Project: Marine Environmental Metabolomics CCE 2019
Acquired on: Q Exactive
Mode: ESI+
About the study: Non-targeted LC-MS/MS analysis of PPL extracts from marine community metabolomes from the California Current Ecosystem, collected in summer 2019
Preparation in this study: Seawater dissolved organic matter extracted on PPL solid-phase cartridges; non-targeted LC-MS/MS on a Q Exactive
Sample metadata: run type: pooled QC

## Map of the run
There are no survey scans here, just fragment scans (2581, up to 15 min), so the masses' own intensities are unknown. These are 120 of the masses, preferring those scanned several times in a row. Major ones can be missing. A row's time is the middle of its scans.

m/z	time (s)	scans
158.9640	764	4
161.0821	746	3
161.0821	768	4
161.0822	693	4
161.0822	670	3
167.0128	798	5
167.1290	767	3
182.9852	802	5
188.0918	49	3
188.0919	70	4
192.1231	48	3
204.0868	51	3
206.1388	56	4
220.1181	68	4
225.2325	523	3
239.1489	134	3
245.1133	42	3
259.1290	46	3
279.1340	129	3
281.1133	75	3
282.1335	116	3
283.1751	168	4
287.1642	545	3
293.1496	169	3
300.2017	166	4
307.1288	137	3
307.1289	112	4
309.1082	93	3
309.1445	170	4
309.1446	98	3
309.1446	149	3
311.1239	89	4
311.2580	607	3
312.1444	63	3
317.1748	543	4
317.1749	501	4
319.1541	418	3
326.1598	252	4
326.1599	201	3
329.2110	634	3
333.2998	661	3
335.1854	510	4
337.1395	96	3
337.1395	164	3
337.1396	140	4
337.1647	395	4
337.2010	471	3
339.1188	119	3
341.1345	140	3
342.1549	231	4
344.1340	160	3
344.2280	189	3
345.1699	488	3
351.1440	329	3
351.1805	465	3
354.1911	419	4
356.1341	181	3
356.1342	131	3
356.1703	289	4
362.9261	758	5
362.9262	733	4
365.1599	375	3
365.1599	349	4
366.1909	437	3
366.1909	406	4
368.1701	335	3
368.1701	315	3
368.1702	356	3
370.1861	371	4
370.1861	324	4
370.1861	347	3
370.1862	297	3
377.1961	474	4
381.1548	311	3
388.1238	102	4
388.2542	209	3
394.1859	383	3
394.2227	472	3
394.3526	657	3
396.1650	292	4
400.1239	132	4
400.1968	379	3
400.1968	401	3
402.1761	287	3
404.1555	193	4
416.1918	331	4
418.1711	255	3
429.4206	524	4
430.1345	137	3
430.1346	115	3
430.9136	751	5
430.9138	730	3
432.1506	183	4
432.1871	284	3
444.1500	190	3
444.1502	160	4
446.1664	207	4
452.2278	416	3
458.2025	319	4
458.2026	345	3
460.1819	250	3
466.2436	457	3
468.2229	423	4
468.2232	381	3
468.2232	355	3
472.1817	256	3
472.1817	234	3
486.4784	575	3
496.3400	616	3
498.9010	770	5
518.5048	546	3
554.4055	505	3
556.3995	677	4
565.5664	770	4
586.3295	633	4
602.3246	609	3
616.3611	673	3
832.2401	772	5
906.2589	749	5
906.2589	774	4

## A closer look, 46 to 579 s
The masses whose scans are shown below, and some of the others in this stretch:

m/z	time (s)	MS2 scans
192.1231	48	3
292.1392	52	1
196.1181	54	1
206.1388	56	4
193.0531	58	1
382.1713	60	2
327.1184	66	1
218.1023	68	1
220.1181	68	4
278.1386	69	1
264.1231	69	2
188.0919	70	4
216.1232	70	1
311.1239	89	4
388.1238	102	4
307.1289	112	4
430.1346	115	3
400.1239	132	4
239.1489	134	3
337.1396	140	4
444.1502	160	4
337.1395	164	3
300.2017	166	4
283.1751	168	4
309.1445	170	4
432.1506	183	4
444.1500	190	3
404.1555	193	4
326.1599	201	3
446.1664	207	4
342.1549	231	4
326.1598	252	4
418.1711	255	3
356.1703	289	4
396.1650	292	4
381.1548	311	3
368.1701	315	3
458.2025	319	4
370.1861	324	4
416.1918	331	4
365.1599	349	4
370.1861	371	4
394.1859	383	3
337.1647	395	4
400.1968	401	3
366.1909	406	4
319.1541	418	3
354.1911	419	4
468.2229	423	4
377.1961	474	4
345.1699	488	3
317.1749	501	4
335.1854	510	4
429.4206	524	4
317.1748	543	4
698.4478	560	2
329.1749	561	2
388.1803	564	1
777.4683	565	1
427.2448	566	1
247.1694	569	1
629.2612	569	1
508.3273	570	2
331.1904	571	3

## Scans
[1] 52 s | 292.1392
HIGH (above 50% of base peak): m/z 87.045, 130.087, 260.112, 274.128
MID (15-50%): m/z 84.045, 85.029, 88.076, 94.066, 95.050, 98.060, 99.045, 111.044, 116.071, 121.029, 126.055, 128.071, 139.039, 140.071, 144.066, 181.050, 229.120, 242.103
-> The ion is C12H22NO7+. Estimated probability 0.99.
Annotated peaks: 84.045 C4H6NO+; 85.029 C4H5O2+; 87.045 C4H7O2+; 88.076 C4H10NO+; 94.066 C6H8N+; 95.050 C6H7O+; 98.060 C5H8NO+; 99.045 C5H7O2+; 111.044 C6H7O2+; 116.071 C5H10NO2+; 121.029 C7H5O2+; 126.055 C6H8NO2+; 128.071 C6H10NO2+; 130.087 C6H12NO2+; 139.039 C7H7O3+; 140.071 C7H10NO2+; 144.066 C6H10NO3+; 181.050 C9H9O4+; 242.103 C11H16NO5+

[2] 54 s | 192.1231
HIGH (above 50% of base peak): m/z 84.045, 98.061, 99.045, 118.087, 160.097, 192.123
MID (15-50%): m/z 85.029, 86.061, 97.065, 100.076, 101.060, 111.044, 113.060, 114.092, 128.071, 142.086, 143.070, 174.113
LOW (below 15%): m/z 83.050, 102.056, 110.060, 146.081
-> The ion is C8H18NO4+. Estimated probability 1.00. Likely class: Organooxygen compounds.
Annotated peaks: 83.050 C5H7O+; 84.045 C4H6NO+; 85.029 C4H5O2+; 86.061 C4H8NO+; 97.065 C6H9O+; 98.061 C5H8NO+; 99.045 C5H7O2+; 100.076 C5H10NO+ (loss of C3H8O3); 101.060 C5H9O2+ (loss of C3H9NO2); 102.056 C4H8NO2+ (loss of C4H10O2); 110.060 C6H8NO+; 111.044 C6H7O2+; 113.060 C6H9O2+; 114.092 C6H12NO+ (loss of C2H6O3); 118.087 C5H12NO2+ (loss of C3H6O2); 128.071 C6H10NO2+; 142.086 C7H12NO2+; 143.070 C7H11O3+; 146.081 C6H12NO3+ (loss of C2H6O); 160.097 C7H14NO3+ (loss of CH4O); 174.113 C8H16NO3+ (loss of H2O); 192.123 C8H18NO4+ precursor

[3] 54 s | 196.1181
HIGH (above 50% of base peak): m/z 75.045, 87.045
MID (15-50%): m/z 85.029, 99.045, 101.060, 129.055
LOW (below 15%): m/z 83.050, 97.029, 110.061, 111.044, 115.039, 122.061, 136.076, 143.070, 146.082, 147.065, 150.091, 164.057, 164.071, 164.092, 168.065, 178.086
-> C7H18NO5+; most likely C7H14O5 as [M+NH4]+. No structure assigned. Estimated probability 0.96.
Ranked candidates for C7H14O5 [M+NH4]+: 0.04 2-(dimethoxymethyl)oxolane-3,4-diol, COC(OC)C1OCC(O)C1O; 0.03 5-(hydroxymethyl)-2,4-dimethoxyoxolan-3-ol, COC1OC(CO)C(OC)C1O; 0.03 2-(hydroxymethyl)-4,5-dimethoxyoxolan-3-ol, COC1OC(CO)C(O)C1OC; 0.90 something else
Annotated peaks: 75.045 C3H7O2+; 83.050 C5H7O+; 85.029 C4H5O2+; 87.045 C4H7O2+; 97.029 C5H5O2+; 99.045 C5H7O2+; 101.060 C5H9O2+; 111.044 C6H7O2+; 115.039 C5H7O3+; 129.055 C6H9O3+; 143.070 C7H11O3+ (loss of 2 H2O + NH3); 147.065 C6H11O4+

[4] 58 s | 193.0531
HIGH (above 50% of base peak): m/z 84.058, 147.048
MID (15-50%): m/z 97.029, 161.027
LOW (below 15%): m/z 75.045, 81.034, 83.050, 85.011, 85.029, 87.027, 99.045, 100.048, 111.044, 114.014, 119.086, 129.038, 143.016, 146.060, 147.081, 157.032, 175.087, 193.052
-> C7H13O4S+; most likely C7H12O4S as [M+H]+. No structure assigned. Estimated probability 0.93.
Annotated peaks: 87.027 C4H7S+; 97.029 C5H5O2+; 99.045 C5H7O2+ (loss of C2H6O2S); 143.016 C6H7O2S+; 147.048 C6H11O2S+ (loss of CH2O2); 161.027 C6H9O3S+ (loss of CH4O); 193.052 C7H13O4S+ precursor

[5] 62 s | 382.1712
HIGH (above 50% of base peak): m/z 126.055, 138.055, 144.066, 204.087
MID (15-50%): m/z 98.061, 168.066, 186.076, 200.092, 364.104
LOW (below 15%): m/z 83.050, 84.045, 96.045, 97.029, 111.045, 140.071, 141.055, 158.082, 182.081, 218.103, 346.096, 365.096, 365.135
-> C15H28NO10+; most likely C15H27NO10 as [M+H]+. No structure assigned. Estimated probability 0.98.
Annotated peaks: 83.050 C5H7O+; 84.045 C4H6NO+; 96.045 C5H6NO+; 97.029 C5H5O2+; 98.061 C5H8NO+; 111.045 C6H7O2+; 126.055 C6H8NO2+; 138.055 C7H8NO2+; 140.071 C7H10NO2+; 141.055 C7H9O3+; 144.066 C6H10NO3+; 158.082 C7H12NO3+; 168.066 C8H10NO3+; 182.081 C9H12NO3+; 186.076 C8H12NO4+; 200.092 C9H14NO4+; 204.087 C8H14NO5+; 218.103 C9H16NO5+

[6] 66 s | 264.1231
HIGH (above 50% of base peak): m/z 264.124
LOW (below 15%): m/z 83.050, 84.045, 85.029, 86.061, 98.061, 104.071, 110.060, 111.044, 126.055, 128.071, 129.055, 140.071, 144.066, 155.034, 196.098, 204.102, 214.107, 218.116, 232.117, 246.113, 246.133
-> The ion is C14H18NO4+. Estimated probability 1.00.
Annotated peaks: 83.050 C5H7O+; 84.045 C4H6NO+; 85.029 C4H5O2+; 86.061 C4H8NO+; 98.061 C5H8NO+; 104.071 C4H10NO2+; 110.060 C6H8NO+; 111.044 C6H7O2+; 126.055 C6H8NO2+; 128.071 C6H10NO2+; 129.055 C6H9O3+; 140.071 C7H10NO2+; 144.066 C6H10NO3+; 155.034 C7H7O4+; 196.098 C10H14NO3+ (loss of C4H4O); 204.102 C12H14NO2+ (loss of C2H4O2); 214.107 C10H16NO4+ (loss of C4H2); 246.113 C14H16NO3+ (loss of H2O); 264.124 C14H18NO4+ precursor

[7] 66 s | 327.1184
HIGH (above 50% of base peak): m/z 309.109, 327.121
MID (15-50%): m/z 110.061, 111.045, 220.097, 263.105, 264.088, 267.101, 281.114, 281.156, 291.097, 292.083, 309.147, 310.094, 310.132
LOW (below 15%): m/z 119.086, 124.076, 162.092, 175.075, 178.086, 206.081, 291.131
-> The ion is C14H19N2O7+. Estimated probability 0.95.
Annotated peaks: 110.061 C6H8NO+; 111.045 C6H7O2+; 119.086 C9H11+; 124.076 C7H10NO+; 162.092 C10H12NO+; 175.075 C11H11O2+; 178.086 C10H12NO2+; 220.097 C12H14NO3+; 264.088 C13H14NO5+ (loss of CH5NO2); 281.114 C13H17N2O5+ (loss of CH2O2); 292.083 C14H14NO6+ (loss of H2O + NH3); 309.109 C14H17N2O6+ (loss of H2O); 310.094 C14H16NO7+ (loss of NH3); 327.121 C14H19N2O7+ precursor

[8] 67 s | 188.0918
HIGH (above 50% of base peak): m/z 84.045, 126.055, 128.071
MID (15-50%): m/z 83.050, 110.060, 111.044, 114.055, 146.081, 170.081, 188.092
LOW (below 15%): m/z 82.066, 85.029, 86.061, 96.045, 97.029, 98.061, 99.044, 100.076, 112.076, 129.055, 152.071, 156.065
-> The ion is C8H14NO4+. Possibly formed in the source. Estimated probability 1.00.
Annotated peaks: 82.066 C5H8N+; 83.050 C5H7O+; 84.045 C4H6NO+; 85.029 C4H5O2+; 86.061 C4H8NO+; 96.045 C5H6NO+ (loss of C3H8O3); 98.061 C5H8NO+ (loss of C3H6O3); 100.076 C5H10NO+ (loss of C3H4O3); 110.060 C6H8NO+ (loss of C2H6O3); 111.044 C6H7O2+ (loss of C2H7NO2); 114.055 C5H8NO2+ (loss of C3H6O2); 126.055 C6H8NO2+ (loss of C2H6O2); 128.071 C6H10NO2+ (loss of C2H4O2); 129.055 C6H9O3+ (loss of C2H5NO); 146.081 C6H12NO3+ (loss of C2H2O); 152.071 C8H10NO2+ (loss of 2 H2O); 156.065 C7H10NO3+ (loss of CH4O); 170.081 C8H12NO3+ (loss of H2O); 188.092 C8H14NO4+ precursor

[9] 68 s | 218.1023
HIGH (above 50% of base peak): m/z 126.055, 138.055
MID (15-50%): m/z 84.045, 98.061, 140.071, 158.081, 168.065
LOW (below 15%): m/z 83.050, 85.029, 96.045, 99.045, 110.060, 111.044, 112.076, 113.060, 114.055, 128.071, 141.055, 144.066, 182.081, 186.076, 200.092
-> The ion is C9H16NO5+. Possibly formed in the source. Estimated probability 1.00.
Annotated peaks: 83.050 C5H7O+; 84.045 C4H6NO+; 85.029 C4H5O2+; 96.045 C5H6NO+; 98.061 C5H8NO+; 99.045 C5H7O2+; 110.060 C6H8NO+; 111.044 C6H7O2+; 112.076 C6H10NO+; 113.060 C6H9O2+; 114.055 C5H8NO2+; 126.055 C6H8NO2+ (loss of C3H8O3); 128.071 C6H10NO2+ (loss of C3H6O3); 138.055 C7H8NO2+; 140.071 C7H10NO2+ (loss of C2H6O3); 141.055 C7H9O3+ (loss of C2H7NO2); 144.066 C6H10NO3+ (loss of C3H6O2); 158.081 C7H12NO3+ (loss of C2H4O2); 168.065 C8H10NO3+; 182.081 C9H12NO3+ (loss of 2 H2O); 186.076 C8H12NO4+ (loss of CH4O); 200.092 C9H14NO4+ (loss of H2O)

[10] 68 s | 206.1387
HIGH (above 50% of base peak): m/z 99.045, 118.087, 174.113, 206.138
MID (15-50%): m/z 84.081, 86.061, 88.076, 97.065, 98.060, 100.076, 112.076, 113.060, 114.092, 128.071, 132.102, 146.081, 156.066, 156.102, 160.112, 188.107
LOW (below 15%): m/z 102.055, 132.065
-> The ion is C9H20NO4+. Estimated probability 1.00.
Annotated peaks: 84.081 C5H10N+; 86.061 C4H8NO+; 88.076 C4H10NO+; 97.065 C6H9O+; 98.060 C5H8NO+; 99.045 C5H7O2+; 100.076 C5H10NO+; 102.055 C4H8NO2+; 112.076 C6H10NO+; 113.060 C6H9O2+; 114.092 C6H12NO+ (loss of C3H8O3); 118.087 C5H12NO2+ (loss of C4H8O2); 128.071 C6H10NO2+; 132.065 C5H10NO3+ (loss of C4H10O); 132.102 C6H14NO2+ (loss of C3H6O2); 146.081 C6H12NO3+ (loss of C3H8O); 156.102 C8H14NO2+; 174.113 C8H16NO3+ (loss of CH4O); 206.138 C9H20NO4+ precursor

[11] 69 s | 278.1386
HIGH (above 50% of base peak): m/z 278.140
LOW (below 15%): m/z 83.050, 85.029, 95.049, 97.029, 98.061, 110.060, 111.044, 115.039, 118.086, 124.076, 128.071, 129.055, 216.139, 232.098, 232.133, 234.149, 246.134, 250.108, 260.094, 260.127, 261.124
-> The ion is C15H20NO4+. Estimated probability 1.00.
Annotated peaks: 83.050 C5H7O+; 85.029 C4H5O2+; 95.049 C6H7O+; 97.029 C5H5O2+; 98.061 C5H8NO+; 110.060 C6H8NO+; 111.044 C6H7O2+; 115.039 C5H7O3+; 118.086 C5H12NO2+; 124.076 C7H10NO+; 128.071 C6H10NO2+; 129.055 C6H9O3+; 216.139 C14H18NO+ (loss of CH2O3); 232.098 C13H14NO3+ (loss of C2H6O); 232.133 C14H18NO2+ (loss of CH2O2); 234.149 C14H20NO2+ (loss of CO2); 250.108 C13H16NO4+ (loss of C2H4); 278.140 C15H20NO4+ precursor

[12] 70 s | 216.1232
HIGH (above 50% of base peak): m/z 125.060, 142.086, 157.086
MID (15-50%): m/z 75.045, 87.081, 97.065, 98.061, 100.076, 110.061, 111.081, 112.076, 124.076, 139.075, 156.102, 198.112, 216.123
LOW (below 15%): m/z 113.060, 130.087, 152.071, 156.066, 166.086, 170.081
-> The ion is C10H18NO4+. Estimated probability 1.00.
Annotated peaks: 75.045 C3H7O2+; 87.081 C5H11O+; 97.065 C6H9O+; 98.061 C5H8NO+; 100.076 C5H10NO+; 110.061 C6H8NO+; 111.081 C7H11O+; 112.076 C6H10NO+; 113.060 C6H9O2+; 124.076 C7H10NO+ (loss of C3H8O3); 125.060 C7H9O2+ (loss of C3H9NO2); 130.087 C6H12NO2+ (loss of C4H6O2); 139.075 C8H11O2+ (loss of C2H7NO2); 142.086 C7H12NO2+ (loss of C3H6O2); 152.071 C8H10NO2+; 156.066 C7H10NO3+ (loss of C3H8O); 156.102 C8H14NO2+ (loss of C2H4O2); 157.086 C8H13O3+ (loss of C2H5NO); 166.086 C9H12NO2+; 170.081 C8H12NO3+ (loss of C2H6O); 216.123 C10H18NO4+ precursor

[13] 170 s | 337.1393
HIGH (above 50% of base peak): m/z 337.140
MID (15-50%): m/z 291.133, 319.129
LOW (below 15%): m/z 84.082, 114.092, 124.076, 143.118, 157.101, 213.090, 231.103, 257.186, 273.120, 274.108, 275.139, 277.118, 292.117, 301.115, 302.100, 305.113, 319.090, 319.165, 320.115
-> Best ion formula, uncertain: C16H21N2O6+.

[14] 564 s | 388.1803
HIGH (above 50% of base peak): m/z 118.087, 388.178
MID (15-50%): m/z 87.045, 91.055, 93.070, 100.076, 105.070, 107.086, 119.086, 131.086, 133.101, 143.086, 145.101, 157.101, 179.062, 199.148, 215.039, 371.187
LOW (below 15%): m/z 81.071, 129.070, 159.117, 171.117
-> Fragments with one fitting formula: 159.117 C12H15+, 157.101 C12H13+, 143.086 C11H11+, 133.101 C10H13+, 131.086 C10H11+, 129.070 C10H9+, 119.086 C9H11+, 118.087 C5H12NO2+, 107.086 C8H11+, 105.070 C8H9+, 100.076 C5H10NO+, 93.070 C7H9+, 91.055 C7H7+, 87.045 C4H7O2+, 81.071 C6H9+. Often a marker: 91.055 (benzyl or tropylium); isomers are possible. No formula scored well. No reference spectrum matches.

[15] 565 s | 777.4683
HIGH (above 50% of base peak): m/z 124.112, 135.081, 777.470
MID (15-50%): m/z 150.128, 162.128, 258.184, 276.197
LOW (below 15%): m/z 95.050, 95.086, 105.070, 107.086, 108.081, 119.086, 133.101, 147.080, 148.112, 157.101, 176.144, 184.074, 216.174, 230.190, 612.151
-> Fragments with one fitting formula: 162.128 C11H16N+, 157.101 C12H13+, 135.081 C9H11O+, 133.101 C10H13+, 124.112 C8H14N+, 119.086 C9H11+, 108.081 C7H10N+, 107.086 C8H11+, 105.070 C8H9+, 95.086 C7H11+, 95.050 C6H7O+. No formula scored well. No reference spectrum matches.

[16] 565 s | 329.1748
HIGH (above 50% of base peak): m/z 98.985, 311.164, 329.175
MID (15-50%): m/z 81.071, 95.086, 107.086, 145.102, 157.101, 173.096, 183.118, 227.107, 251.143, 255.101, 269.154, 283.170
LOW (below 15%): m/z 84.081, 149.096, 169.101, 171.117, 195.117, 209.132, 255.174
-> Mass differences fit H2O to 311.164, CH2O2 to 283.170, C2H4O2 to 269.154, C6H10O4 to 183.118. Fragments with one fitting formula: 171.117 C13H15+, 157.101 C12H13+, 149.096 C10H13O+, 107.086 C8H11+, 95.086 C7H11+, 84.081 C5H10N+, 81.071 C6H9+. Often a marker: 84.081 (lysine or pipecolate immonium); isomers are possible. No formula scored well. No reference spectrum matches.

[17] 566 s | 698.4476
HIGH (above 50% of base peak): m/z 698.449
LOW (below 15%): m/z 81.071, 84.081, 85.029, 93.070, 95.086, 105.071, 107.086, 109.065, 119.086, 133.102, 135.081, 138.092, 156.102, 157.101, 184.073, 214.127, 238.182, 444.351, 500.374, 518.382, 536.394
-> Fragments with one fitting formula: 156.102 C8H14NO2+, 138.092 C8H12NO+, 135.081 C9H11O+, 133.102 C10H13+, 119.086 C9H11+, 109.065 C7H9O+, 107.086 C8H11+, 105.071 C8H9+, 95.086 C7H11+, 93.070 C7H9+, 85.029 C4H5O2+, 84.081 C5H10N+. Often a marker: 84.081 (lysine or pipecolate immonium); isomers are possible. No formula scored well. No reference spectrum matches.

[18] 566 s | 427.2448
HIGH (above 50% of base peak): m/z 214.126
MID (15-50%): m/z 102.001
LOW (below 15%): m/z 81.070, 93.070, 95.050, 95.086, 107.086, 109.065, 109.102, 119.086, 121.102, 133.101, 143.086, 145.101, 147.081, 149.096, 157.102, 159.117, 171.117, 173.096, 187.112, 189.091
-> Likely Octhilinone, CCCCCCCCn1sccc1=O (C11H19NOS, [2M+H]+). Another ion of the same compound would help confirm this. Estimated probability 0.72.
Annotated peaks: 81.070 C6H9+; 93.070 C7H9+; 95.050 C6H7O+; 95.086 C7H11+; 102.001 C3H4NOS+; 107.086 C8H11+; 109.065 C7H9O+; 109.102 C8H13+; 119.086 C9H11+; 121.102 C9H13+; 133.101 C10H13+; 143.086 C11H11+; 147.081 C10H11O+; 149.096 C10H13O+; 157.102 C12H13+; 159.117 C12H15+; 171.117 C13H15+; 173.096 C12H13O+; 187.112 C13H15O+; 189.091 C12H13O2+; 214.126 C11H20NOS+

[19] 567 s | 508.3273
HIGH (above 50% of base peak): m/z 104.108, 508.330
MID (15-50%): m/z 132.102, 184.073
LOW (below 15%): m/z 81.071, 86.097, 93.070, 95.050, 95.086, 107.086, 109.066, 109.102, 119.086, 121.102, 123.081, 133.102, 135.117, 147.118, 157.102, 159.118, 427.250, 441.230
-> Ranked ion formulas (unconfirmed): C28H46NO7+, score 0.84. If C28H46NO7+: assigned product ions: 427.250 C26H35O5+, 159.118 C12H15+, 157.102 C12H13+, 147.118 C11H15+, 135.117 C10H15+, 133.102 C10H13+, 132.102 C6H14NO2+, 123.081 C8H11O+, 121.102 C9H13+, 119.086 C9H11+, 109.102 C8H13+, 109.066 C7H9O+, 107.086 C8H11+, 104.108 C5H14NO+, 95.086 C7H11+, 95.050 C6H7O+, 93.070 C7H9+, 86.097 C5H12N+, 81.071 C6H9+. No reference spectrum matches.

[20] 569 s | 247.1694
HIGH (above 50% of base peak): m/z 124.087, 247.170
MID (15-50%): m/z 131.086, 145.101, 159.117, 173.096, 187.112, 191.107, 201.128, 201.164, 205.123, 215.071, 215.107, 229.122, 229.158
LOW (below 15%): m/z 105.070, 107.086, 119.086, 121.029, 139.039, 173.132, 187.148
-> The ion is C16H23O2+. Estimated probability 1.00.
Annotated peaks: 105.070 C8H9+; 107.086 C8H11+; 119.086 C9H11+; 121.029 C7H5O2+; 131.086 C10H11+; 159.117 C12H15+ (loss of C4H8O2); 173.096 C12H13O+ (loss of C4H10O); 173.132 C13H17+ (loss of C3H6O2); 187.112 C13H15O+ (loss of C3H8O); 187.148 C14H19+ (loss of C2H4O2); 191.107 C12H15O2+ (loss of C4H8); 201.128 C14H17O+ (loss of C2H6O); 201.164 C15H21+ (loss of CH2O2); 205.123 C13H17O2+ (loss of C3H6); 247.170 C16H23O2+ precursor

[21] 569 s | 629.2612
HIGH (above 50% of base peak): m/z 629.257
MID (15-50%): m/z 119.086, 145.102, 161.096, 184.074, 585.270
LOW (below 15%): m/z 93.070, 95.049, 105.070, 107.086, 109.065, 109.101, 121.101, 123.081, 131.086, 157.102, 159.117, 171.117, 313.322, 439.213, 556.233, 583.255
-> Fragments with one fitting formula: 171.117 C13H15+, 159.117 C12H15+, 157.102 C12H13+, 131.086 C10H11+, 123.081 C8H11O+, 121.101 C9H13+, 119.086 C9H11+, 109.101 C8H13+, 109.065 C7H9O+, 107.086 C8H11+, 105.070 C8H9+, 95.049 C6H7O+, 93.070 C7H9+. No formula scored well. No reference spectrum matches.

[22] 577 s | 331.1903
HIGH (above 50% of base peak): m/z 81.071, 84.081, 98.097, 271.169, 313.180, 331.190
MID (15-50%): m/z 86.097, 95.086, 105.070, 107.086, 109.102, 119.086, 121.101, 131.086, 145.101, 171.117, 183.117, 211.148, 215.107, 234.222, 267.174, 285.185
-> Mass differences fit H2O to 313.180, CH2O2 to 285.185, C2H4O2 to 271.169, CH2O2 + H2O to 267.174. Fragments with one fitting formula: 131.086 C10H11+, 121.101 C9H13+, 119.086 C9H11+, 109.102 C8H13+, 107.086 C8H11+, 105.070 C8H9+, 98.097 C6H12N+, 95.086 C7H11+, 86.097 C5H12N+, 84.081 C5H10N+, 81.071 C6H9+. Often a marker: 86.097 (leucine or isoleucine immonium), 84.081 (lysine or pipecolate immonium); isomers are possible. No formula scored well. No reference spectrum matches.

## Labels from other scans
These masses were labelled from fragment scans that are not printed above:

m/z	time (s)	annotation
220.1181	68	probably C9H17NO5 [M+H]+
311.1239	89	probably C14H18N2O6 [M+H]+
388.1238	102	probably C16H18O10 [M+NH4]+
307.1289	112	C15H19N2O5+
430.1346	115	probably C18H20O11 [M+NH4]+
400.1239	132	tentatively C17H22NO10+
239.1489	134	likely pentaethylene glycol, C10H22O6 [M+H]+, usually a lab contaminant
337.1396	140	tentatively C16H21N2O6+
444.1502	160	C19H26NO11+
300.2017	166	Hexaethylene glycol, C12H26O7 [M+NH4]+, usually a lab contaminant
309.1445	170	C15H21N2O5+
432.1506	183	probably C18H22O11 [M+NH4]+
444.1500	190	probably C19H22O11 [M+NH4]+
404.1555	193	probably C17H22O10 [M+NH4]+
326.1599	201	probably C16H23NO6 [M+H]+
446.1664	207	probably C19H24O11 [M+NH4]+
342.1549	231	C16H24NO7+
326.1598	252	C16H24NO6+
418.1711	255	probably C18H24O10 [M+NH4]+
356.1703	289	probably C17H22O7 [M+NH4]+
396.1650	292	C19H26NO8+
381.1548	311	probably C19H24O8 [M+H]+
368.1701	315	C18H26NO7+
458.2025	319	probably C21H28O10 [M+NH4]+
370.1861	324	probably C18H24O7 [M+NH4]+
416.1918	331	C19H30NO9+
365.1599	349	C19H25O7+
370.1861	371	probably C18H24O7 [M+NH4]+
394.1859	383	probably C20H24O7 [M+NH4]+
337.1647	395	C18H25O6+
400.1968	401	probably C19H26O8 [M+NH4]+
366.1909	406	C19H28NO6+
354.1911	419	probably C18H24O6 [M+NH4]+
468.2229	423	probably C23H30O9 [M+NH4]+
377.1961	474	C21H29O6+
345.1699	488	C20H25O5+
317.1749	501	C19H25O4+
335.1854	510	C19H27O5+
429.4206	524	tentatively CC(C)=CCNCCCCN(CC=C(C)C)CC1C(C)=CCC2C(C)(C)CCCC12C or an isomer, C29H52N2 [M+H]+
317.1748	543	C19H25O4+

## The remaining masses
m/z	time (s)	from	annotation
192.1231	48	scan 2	C8H18NO4+
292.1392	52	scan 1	C12H22NO7+
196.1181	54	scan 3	probably C7H14O5 [M+NH4]+
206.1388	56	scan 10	C9H20NO4+
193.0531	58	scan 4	probably C7H12O4S [M+H]+
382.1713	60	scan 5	probably C15H27NO10 [M+H]+
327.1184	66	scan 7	C14H19N2O7+
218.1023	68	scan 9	C9H16NO5+
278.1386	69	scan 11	C15H20NO4+
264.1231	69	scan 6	C14H18NO4+
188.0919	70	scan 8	C8H14NO4+
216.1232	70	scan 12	C10H18NO4+
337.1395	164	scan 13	tentatively C16H21N2O6+
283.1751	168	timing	probably [M+H]+ of the molecule that gives 300.2017 (Hexaethylene glycol), usually a lab contaminant
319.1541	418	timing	probably [M+H-H2O]+ of the molecule that gives 354.1911 (C18H24O6)
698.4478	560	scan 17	no label
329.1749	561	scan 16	no label
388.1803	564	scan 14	no label
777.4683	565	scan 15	no label
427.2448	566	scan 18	likely Octhilinone, C11H19NOS [2M+H]+, usually a lab contaminant
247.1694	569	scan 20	C16H23O2+
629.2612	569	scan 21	no label
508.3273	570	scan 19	no label
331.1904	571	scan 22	no label

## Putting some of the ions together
- At 166 s, 2 masses probably come from one molecule, Hexaethylene glycol (C12H26O7), usually a lab contaminant: 300.2017 [M+NH4]+ and 283.1751 [M+H]+.
- At 419 s, 2 masses probably come from one molecule, C18H24O6: 354.1911 [M+NH4]+ and 319.1541 [M+H-H2O]+.